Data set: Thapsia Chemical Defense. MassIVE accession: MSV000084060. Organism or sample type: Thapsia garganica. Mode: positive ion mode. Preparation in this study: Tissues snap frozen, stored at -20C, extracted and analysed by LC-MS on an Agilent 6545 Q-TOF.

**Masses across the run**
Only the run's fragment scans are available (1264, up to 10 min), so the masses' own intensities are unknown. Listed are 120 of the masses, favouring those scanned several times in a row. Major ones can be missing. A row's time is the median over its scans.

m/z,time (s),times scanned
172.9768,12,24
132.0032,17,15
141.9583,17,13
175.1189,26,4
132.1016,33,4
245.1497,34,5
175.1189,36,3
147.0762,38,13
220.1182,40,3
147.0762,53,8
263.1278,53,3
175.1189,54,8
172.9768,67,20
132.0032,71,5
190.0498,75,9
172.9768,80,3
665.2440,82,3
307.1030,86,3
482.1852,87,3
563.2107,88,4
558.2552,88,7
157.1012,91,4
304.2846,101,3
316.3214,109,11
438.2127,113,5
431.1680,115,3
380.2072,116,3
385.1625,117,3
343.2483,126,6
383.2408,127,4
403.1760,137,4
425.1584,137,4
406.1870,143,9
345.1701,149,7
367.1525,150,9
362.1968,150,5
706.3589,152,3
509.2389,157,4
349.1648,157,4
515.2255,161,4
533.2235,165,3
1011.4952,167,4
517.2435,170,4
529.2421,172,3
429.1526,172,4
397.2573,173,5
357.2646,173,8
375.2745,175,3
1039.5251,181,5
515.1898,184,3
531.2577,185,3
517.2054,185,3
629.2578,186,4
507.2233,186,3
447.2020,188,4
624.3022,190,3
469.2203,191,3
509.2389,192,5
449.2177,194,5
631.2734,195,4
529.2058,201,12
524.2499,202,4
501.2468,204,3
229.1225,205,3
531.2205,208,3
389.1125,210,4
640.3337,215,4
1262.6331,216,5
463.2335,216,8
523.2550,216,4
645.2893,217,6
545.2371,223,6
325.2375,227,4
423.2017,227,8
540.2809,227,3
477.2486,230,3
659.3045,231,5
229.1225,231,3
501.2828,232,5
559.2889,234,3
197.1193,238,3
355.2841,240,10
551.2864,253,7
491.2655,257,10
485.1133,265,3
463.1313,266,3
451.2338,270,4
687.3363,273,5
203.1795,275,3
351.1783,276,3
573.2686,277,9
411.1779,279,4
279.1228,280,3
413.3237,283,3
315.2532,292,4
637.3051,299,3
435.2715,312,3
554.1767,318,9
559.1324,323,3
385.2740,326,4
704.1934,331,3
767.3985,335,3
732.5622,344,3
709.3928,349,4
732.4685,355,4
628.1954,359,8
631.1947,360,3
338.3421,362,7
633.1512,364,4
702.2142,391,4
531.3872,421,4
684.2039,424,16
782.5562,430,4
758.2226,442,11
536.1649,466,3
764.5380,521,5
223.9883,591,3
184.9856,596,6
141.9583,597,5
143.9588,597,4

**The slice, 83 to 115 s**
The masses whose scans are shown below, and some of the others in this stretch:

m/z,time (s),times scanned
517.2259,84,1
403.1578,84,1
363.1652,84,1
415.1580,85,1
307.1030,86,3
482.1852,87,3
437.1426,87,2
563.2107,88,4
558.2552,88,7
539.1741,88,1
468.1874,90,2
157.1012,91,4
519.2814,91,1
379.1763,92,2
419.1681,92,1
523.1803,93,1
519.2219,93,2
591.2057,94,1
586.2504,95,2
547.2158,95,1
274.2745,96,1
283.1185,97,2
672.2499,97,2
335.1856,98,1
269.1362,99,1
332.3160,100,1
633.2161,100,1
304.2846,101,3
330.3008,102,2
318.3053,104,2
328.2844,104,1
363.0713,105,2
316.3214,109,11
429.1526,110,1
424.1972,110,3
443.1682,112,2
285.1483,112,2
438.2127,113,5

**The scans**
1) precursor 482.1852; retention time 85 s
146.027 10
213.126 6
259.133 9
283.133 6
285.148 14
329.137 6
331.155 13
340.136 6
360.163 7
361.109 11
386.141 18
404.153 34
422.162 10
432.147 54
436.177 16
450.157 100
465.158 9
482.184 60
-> Likely formula C23H31NO8S ([M+H]+, ion C23H32NO8S+).
Assigned peaks: m/z 482.184 C23H32NO8S+ (precursor); m/z 465.158 C23H29O8S+ loss of NH3; m/z 450.157 C22H28NO7S+ loss of CH4O; m/z 436.177 C22H30NO6S+ loss of CH2O2; m/z 432.147 C22H26NO6S+; m/z 422.162 C21H28NO6S+ loss of C2H4O2; m/z 404.153 C21H26NO5S+ loss of C2H6O3; m/z 386.141 C21H24NO4S+; m/z 361.109 C19H21O5S+; m/z 329.137 C19H21O5+; m/z 285.148 C18H21O3+; m/z 283.133 C18H19O3+; m/z 259.133 C16H19O3+; m/z 213.126 C15H17O+; m/z 146.027 C5H8NO2S+

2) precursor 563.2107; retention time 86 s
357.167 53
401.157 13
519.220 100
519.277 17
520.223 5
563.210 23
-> Tentative composition C26H36NaO12+. A better scan would help confirm this.
Assigned peaks: m/z 563.210 C26H36NaO12+ (precursor); m/z 519.220 C25H36NaO10+ loss of CO2; m/z 401.157 C20H26NaO7+

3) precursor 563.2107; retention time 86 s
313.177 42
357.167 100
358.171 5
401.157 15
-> Tentative composition C26H36NaO12+. A better scan would help confirm this.
Assigned peaks: m/z 401.157 C20H26NaO7+

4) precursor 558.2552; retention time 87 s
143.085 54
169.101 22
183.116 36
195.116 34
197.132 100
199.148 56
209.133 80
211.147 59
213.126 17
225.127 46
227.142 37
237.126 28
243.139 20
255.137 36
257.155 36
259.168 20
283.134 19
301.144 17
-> Likely formula C26H36O12 ([M+NH4]+, ion C26H40NO12+).
Assigned peaks: m/z 301.144 C18H21O4+; m/z 283.134 C18H19O3+; m/z 259.168 C17H23O2+; m/z 255.137 C17H19O2+; m/z 243.139 C16H19O2+; m/z 237.126 C17H17O+; m/z 227.142 C16H19O+; m/z 225.127 C16H17O+; m/z 213.126 C15H17O+; m/z 211.147 C16H19+; m/z 209.133 C16H17+; m/z 199.148 C15H19+; m/z 197.132 C15H17+; m/z 195.116 C15H15+; m/z 183.116 C14H15+; m/z 169.101 C13H13+; m/z 143.085 C11H11+

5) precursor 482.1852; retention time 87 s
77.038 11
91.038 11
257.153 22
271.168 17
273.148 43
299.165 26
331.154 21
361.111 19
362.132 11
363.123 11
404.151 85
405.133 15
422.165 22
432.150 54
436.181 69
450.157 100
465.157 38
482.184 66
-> Tentative composition C23H32NO8S+. A better scan would help confirm this.
Assigned peaks: m/z 482.184 C23H32NO8S+ (precursor); m/z 465.157 C23H29O8S+ loss of NH3; m/z 450.157 C22H28NO7S+ loss of CH4O; m/z 432.150 C22H26NO6S+; m/z 405.133 C21H25O6S+ loss of C2H7NO2; m/z 404.151 C21H26NO5S+ loss of C2H6O3; m/z 273.148 C17H21O3+; m/z 271.168 C18H23O2+; m/z 257.153 C17H21O2+; m/z 91.038 C3H7O3+; m/z 77.038 C6H5+

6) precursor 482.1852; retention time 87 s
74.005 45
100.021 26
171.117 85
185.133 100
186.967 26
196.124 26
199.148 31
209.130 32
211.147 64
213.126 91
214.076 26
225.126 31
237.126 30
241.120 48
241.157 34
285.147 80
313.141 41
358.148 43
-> Tentative composition C23H32NO8S+. A better scan would help confirm this.
Assigned peaks: m/z 313.141 C19H21O4+; m/z 285.147 C18H21O3+; m/z 241.157 C17H21O+; m/z 241.120 C16H17O2+; m/z 237.126 C17H17O+; m/z 225.126 C16H17O+; m/z 214.076 C17H10+•; m/z 213.126 C15H17O+; m/z 211.147 C16H19+; m/z 199.148 C15H19+; m/z 196.124 C15H16+•; m/z 185.133 C14H17+; m/z 171.117 C13H15+; m/z 100.021 C4H6NS+; m/z 74.005 C2H4NS+

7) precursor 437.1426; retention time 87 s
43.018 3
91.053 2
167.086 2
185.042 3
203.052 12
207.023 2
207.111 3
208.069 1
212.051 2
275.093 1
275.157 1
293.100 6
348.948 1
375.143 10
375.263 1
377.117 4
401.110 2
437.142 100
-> Tentative composition C19H26NaO10+. A better scan would help confirm this.
Assigned peaks: m/z 437.142 C19H26NaO10+ (precursor); m/z 377.117 C17H22NaO8+ loss of C2H4O2; m/z 203.052 C6H12NaO6+; m/z 185.042 C6H10NaO5+; m/z 167.086 C13H11+; m/z 91.053 C7H7+; m/z 43.018 C2H3O+
Structure candidates for C19H26O10 [M+Na]+, most likely first: CC(O)(CC(=O)O)CC(=O)OCC1OC(OCc2ccccc2)C(O)C(O)C1O 13%; not listed 87%

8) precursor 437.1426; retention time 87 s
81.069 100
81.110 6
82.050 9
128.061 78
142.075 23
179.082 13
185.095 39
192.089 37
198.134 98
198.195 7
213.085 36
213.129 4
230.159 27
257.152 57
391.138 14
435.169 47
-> Tentative composition C19H26NaO10+. A better scan would help confirm this.
Assigned peaks: m/z 391.138 C18H24NaO8+ loss of CH2O2; m/z 185.095 C13H13O+; m/z 128.061 C10H8+•; m/z 81.069 C6H9+
Structure candidates for C19H26O10 [M+Na]+, most likely first: CC(O)(CC(=O)O)CC(=O)OCC1OC(OCc2ccccc2)C(O)C(O)C1O 22%; not listed 78%

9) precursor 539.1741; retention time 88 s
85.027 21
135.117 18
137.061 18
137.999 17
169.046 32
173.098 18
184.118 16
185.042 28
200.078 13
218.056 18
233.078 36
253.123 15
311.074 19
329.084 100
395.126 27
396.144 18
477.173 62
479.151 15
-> Tentative composition C23H32NaO13+. A better scan would help confirm this.
Assigned peaks: m/z 479.151 C21H28NaO11+ loss of C2H4O2; m/z 477.173 C22H30NaO10+ loss of CH2O3; m/z 253.123 C17H17O2+; m/z 233.078 C11H14NaO4+; m/z 218.056 C12H10O4+•; m/z 185.042 C6H10NaO5+; m/z 169.046 C6H10NaO4+; m/z 135.117 C10H15+; m/z 85.027 C2H6NaO2+

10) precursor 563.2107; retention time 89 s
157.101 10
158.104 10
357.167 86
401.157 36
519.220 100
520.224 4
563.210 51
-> Elutes with scan 4, and the two masses fit one molecule, C26H36O12, as [M+NH4]+ there and [M+Na]+ here. That would make the ion C26H36NaO12+.
Assigned peaks: m/z 563.210 C26H36NaO12+ (precursor); m/z 519.220 C25H36NaO10+ loss of CO2; m/z 157.101 C12H13+

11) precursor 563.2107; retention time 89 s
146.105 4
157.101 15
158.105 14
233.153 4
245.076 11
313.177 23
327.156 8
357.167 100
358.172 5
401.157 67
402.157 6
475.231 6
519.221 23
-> Elutes with scan 4, and together they fit one molecule, C26H36O12, as [M+NH4]+ there and [M+Na]+ here. The ion is then C26H36NaO12+.
Assigned peaks: m/z 519.221 C25H36NaO10+ loss of CO2; m/z 401.157 C20H26NaO7+; m/z 327.156 C18H24NaO4+; m/z 233.153 C15H21O2+; m/z 157.101 C12H13+

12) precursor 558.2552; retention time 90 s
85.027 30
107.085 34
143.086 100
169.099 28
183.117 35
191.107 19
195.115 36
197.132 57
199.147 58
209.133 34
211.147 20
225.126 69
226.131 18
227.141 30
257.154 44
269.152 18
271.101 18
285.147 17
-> Likely formula C26H36O12 ([M+NH4]+, ion C26H40NO12+).
Assigned peaks: m/z 285.147 C18H21O3+; m/z 271.101 C9H19O9+; m/z 269.152 C18H21O2+; m/z 257.154 C17H21O2+; m/z 227.141 C16H19O+; m/z 225.126 C16H17O+; m/z 211.147 C16H19+; m/z 209.133 C16H17+; m/z 199.147 C15H19+; m/z 197.132 C15H17+; m/z 195.115 C15H15+; m/z 191.107 C12H15O2+; m/z 183.117 C14H15+; m/z 143.086 C11H11+; m/z 107.085 C8H11+

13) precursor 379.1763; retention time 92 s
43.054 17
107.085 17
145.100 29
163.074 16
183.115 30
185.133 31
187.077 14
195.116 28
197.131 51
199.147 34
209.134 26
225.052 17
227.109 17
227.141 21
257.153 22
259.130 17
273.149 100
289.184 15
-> Tentative composition C20H27O7+. Possibly formed in the source.
Assigned peaks: m/z 273.149 C17H21O3+; m/z 259.130 C16H19O3+; m/z 257.153 C17H21O2+; m/z 199.147 C15H19+; m/z 197.131 C15H17+; m/z 195.116 C15H15+; m/z 185.133 C14H17+; m/z 183.115 C14H15+; m/z 145.100 C11H13+; m/z 107.085 C8H11+; m/z 43.054 C3H7+

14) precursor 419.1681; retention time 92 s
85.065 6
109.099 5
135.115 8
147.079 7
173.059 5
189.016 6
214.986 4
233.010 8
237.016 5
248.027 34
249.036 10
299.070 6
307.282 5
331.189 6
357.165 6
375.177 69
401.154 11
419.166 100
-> Tentative composition C20H28NaO8+.
Assigned peaks: m/z 419.166 C20H28NaO8+ (precursor); m/z 401.154 C20H26NaO7+ loss of H2O; m/z 375.177 C19H28NaO6+ loss of CO2; m/z 357.165 C19H26NaO5+ loss of CH2O3; m/z 249.036 C10H10NaO6+; m/z 248.027 C10H9NaO6+•; m/z 189.016 C8H6NaO4+; m/z 173.059 C11H9O2+; m/z 147.079 C10H11O+; m/z 135.115 C10H15+; m/z 85.065 C5H9O+

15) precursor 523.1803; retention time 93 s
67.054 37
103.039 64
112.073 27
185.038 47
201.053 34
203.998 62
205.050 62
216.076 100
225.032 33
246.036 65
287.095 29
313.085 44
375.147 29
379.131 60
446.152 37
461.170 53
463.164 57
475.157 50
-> Likely formula C23H32O12 ([M+Na]+, ion C23H32NaO12+). A better scan would help confirm this.
Assigned peaks: m/z 475.157 C22H28NaO10+ loss of CH4O2; m/z 446.152 C21H27NaO9+•; m/z 375.147 C13H27O12+; m/z 287.095 C9H19O10+; m/z 205.050 C11H9O4+; m/z 103.039 C4H7O3+; m/z 67.054 C5H7+
Structure candidates for C23H32O12 [M+Na]+, most likely first: C=CCc1cc(OC)c(OC2OC(COC(=O)CC(C)(O)CC(=O)O)C(O)C(O)C2O)c(OC)c1 (in silico) 13%; not listed 87%

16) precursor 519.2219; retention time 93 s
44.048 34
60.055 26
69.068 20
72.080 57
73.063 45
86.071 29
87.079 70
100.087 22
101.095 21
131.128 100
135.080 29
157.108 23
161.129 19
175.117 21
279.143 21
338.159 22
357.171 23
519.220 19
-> By mass alone: 131.128 C5H15N4+, 72.080 C4H10N+, 44.048 C2H6N+.

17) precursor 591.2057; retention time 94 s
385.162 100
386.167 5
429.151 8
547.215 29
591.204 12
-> Tentative composition C27H36NaO13+. Another ion of the same compound would help confirm this.
Assigned peaks: m/z 591.204 C27H36NaO13+ (precursor); m/z 547.215 C26H36NaO11+ loss of CO2; m/z 429.151 C21H26NaO8+

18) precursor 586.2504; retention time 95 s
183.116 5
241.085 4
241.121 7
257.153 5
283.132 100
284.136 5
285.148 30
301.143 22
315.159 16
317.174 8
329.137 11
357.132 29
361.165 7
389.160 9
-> Likely formula C27H36O13 ([M+NH4]+, ion C27H40NO13+).
Assigned peaks: m/z 389.160 C21H25O7+; m/z 361.165 C20H25O6+; m/z 329.137 C19H21O5+; m/z 317.174 C19H25O4+; m/z 315.159 C19H23O4+; m/z 301.143 C18H21O4+; m/z 285.148 C18H21O3+; m/z 283.132 C18H19O3+; m/z 257.153 C17H21O2+; m/z 241.121 C16H17O2+; m/z 241.085 C15H13O3+; m/z 183.116 C14H15+

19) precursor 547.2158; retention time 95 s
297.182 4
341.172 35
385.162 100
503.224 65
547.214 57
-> Likely formula C26H36O11 ([M+Na]+, ion C26H36NaO11+).
Assigned peaks: m/z 547.214 C26H36NaO11+ (precursor); m/z 503.224 C25H36NaO9+ loss of CO2; m/z 385.162 C20H26NaO6+

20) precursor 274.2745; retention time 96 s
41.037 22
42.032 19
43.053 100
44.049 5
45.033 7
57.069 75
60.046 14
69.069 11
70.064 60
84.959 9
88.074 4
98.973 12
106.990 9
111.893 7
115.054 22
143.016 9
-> Composition C16H36NO2+; not identified further.
Assigned peaks: m/z 70.064 C4H8N+; m/z 69.069 C5H9+; m/z 57.069 C4H9+; m/z 45.033 C2H5O+; m/z 44.049 C2H6N+; m/z 43.053 C3H7+; m/z 41.037 C3H5+
Structure candidates, most likely first: Lauryldiethanolamine, CCCCCCCCCCCCN(CCO)CCO as [M+H]+ 36%; Palmitic acid, CCCCCCCCCCCCCCCC(=O)O as [M+NH4]+ 12%; not listed 52%

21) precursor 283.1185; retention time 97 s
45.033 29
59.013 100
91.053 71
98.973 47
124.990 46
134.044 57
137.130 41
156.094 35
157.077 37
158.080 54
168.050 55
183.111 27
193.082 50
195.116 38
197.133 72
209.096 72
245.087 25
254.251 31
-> By mass alone: 59.013 C2H3O2+, 45.033 C2H5O+.

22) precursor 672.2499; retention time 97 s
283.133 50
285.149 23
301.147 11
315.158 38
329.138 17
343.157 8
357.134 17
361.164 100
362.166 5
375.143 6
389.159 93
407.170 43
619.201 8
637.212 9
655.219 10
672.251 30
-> Tentative composition C30H42NO16+.
Assigned peaks: m/z 672.251 C30H42NO16+ (precursor); m/z 655.219 C30H39O16+ loss of NH3; m/z 637.212 C30H37O15+ loss of H2O + NH3; m/z 619.201 C30H35O14+ loss of 2 H2O + NH3; m/z 407.170 C21H27O8+; m/z 389.159 C21H25O7+; m/z 375.143 C20H23O7+; m/z 361.164 C20H25O6+; m/z 357.134 C20H21O6+; m/z 329.138 C19H21O5+; m/z 315.158 C19H23O4+; m/z 301.147 C11H25O9+; m/z 285.149 C18H21O3+; m/z 283.133 C18H19O3+

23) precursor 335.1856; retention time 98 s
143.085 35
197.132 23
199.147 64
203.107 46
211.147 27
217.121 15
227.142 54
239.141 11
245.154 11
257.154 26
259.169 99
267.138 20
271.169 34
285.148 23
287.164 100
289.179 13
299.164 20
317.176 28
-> Composition C19H27O5+; not identified further.
Assigned peaks: m/z 317.176 C19H25O4+ loss of H2O; m/z 299.164 C19H23O3+ loss of 2 H2O; m/z 289.179 C18H25O3+ loss of CH2O2; m/z 287.164 C18H23O3+ loss of CH4O2; m/z 285.148 C18H21O3+; m/z 271.169 C18H23O2+ loss of CH2O2 + H2O; m/z 267.138 C18H19O2+; m/z 259.169 C17H23O2+ loss of C2H4O3; m/z 257.154 C17H21O2+ loss of C2H6O3; m/z 245.154 C16H21O2+ loss of C3H6O3; m/z 239.141 C17H19O+; m/z 227.142 C16H19O+; m/z 217.121 C14H17O2+; m/z 211.147 C16H19+; m/z 203.107 C13H15O2+; m/z 199.147 C15H19+; m/z 197.132 C15H17+; m/z 143.085 C11H11+

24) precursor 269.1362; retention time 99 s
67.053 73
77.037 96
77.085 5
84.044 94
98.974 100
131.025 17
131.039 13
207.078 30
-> Tentative composition C12H22NaO5+. Another ion of the same compound would help confirm this. Much of the strong signal is not assigned to this ion.

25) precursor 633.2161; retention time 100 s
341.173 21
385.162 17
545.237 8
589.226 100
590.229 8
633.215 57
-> Likely formula C29H38O14 ([M+Na]+, ion C29H38NaO14+).
Assigned peaks: m/z 633.215 C29H38NaO14+ (precursor); m/z 589.226 C28H38NaO12+ loss of CO2

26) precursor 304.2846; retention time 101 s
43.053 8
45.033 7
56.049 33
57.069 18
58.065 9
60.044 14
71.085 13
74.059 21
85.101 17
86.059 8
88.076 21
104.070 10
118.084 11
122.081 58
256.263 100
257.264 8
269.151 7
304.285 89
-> Tentatively N,N-bis(2-hydroxyethyl)tridecan-1-amine oxide, CCCCCCCCCCCCC[N+]([O-])(CCO)CCO or a related isomer (C17H37NO3, [M+H]+). Likely class: Organonitrogen compounds.
Assigned peaks: m/z 304.285 C17H38NO3+ (precursor); m/z 256.263 C16H34NO+ loss of CH4O2; m/z 122.081 C4H12NO3+; m/z 104.070 C4H10NO2+; m/z 88.076 C4H10NO+; m/z 86.059 C4H8NO+; m/z 85.101 C6H13+; m/z 74.059 C3H8NO+; m/z 71.085 C5H11+; m/z 60.044 C2H6NO+; m/z 58.065 C3H8N+; m/z 57.069 C4H9+; m/z 56.049 C3H6N+; m/z 45.033 C2H5O+; m/z 43.053 C3H7+

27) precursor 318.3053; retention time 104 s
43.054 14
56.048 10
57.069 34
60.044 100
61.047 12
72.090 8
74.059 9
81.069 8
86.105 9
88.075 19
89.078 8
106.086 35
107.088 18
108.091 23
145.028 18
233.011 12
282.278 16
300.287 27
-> By mass alone: 106.086 C4H12NO2+, 88.075 C4H10NO+, 74.059 C3H8NO+, 60.044 C2H6NO+, 57.069 C4H9+, 56.048 C3H6N+, 43.054 C3H7+.

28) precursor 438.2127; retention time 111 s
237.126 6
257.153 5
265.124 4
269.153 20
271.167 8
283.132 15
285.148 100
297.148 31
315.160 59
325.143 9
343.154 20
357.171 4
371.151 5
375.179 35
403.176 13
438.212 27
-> Likely formula C22H28O8 ([M+NH4]+, ion C22H32NO8+).
Assigned peaks: m/z 438.212 C22H32NO8+ (precursor); m/z 403.176 C22H27O7+ loss of H2O + NH3; m/z 375.179 C21H27O6+ loss of CH5NO2; m/z 357.171 C21H25O5+; m/z 343.154 C20H23O5+; m/z 325.143 C20H21O4+; m/z 315.160 C19H23O4+; m/z 297.148 C19H21O3+; m/z 285.148 C18H21O3+; m/z 271.167 C18H23O2+; m/z 269.153 C18H21O2+; m/z 257.153 C17H21O2+; m/z 237.126 C17H17O+

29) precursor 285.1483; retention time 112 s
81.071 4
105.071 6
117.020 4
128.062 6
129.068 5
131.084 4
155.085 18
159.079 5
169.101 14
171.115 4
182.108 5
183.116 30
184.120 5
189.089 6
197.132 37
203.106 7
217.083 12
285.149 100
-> Composition C18H21O3+; not identified further.
Assigned peaks: m/z 285.149 C18H21O3+ (precursor); m/z 203.106 C13H15O2+ loss of C5H6O; m/z 197.132 C15H17+ loss of C3H4O3; m/z 183.116 C14H15+; m/z 182.108 C14H14+•; m/z 171.115 C13H15+; m/z 169.101 C13H13+; m/z 159.079 C11H11O+; m/z 155.085 C12H11+; m/z 131.084 C10H11+; m/z 129.068 C10H9+; m/z 128.062 C10H8+•; m/z 81.071 C6H9+

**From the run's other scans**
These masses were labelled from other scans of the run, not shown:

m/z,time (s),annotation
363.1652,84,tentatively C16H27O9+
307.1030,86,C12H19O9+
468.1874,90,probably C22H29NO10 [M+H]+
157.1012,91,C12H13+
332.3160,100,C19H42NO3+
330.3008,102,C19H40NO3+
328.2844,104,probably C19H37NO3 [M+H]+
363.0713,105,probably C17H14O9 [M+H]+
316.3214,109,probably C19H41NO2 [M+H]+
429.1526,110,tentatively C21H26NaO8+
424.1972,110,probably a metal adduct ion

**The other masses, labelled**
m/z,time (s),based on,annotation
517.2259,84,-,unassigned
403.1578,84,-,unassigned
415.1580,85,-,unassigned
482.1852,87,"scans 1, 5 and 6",probably C23H31NO8S [M+H]+
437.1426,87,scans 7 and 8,tentatively C19H26NaO10+
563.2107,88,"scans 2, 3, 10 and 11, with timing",probably [M+Na]+ of the molecule that gives 558.2552 (C26H36O12)
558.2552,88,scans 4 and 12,probably C26H36O12 [M+NH4]+
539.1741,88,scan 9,tentatively C23H32NaO13+
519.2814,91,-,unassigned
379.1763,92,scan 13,tentatively C20H27O7+
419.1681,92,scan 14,tentatively C20H28NaO8+
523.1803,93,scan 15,probably C23H32O12 [M+Na]+
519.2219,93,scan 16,unassigned
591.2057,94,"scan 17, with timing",probably [M+Na]+ of the molecule that gives 586.2504 (C27H36O13)
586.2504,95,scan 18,probably C27H36O13 [M+NH4]+
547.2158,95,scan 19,probably C26H36O11 [M+Na]+
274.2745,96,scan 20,C16H36NO2+
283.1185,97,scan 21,unassigned
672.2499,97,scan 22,tentatively C30H42NO16+
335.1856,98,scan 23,C19H27O5+
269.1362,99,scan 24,tentatively C12H22NaO5+ (the spectrum may be mixed)
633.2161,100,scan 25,probably C29H38O14 [M+Na]+
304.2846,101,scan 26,"tentatively N,N-bis(2-hydroxyethyl)tridecan-1-amine oxide or an isomer, C17H37NO3 [M+H]+, usually a lab contaminant"
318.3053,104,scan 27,unassigned
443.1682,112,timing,probably [M+Na]+ of the molecule that gives 438.2127 (C22H28O8)
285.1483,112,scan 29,C18H21O3+
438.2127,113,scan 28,probably C22H28O8 [M+NH4]+

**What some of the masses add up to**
- At 88 s, 2 masses probably come from one molecule, C26H36O12: 558.2552 [M+NH4]+ and 563.2107 [M+Na]+.
- At 95 s, 2 masses probably come from one molecule, C27H36O13: 586.2504 [M+NH4]+ and 591.2057 [M+Na]+.
- At 113 s, 2 masses probably come from one molecule, C22H28O8: 438.2127 [M+NH4]+ and 443.1682 [M+Na]+.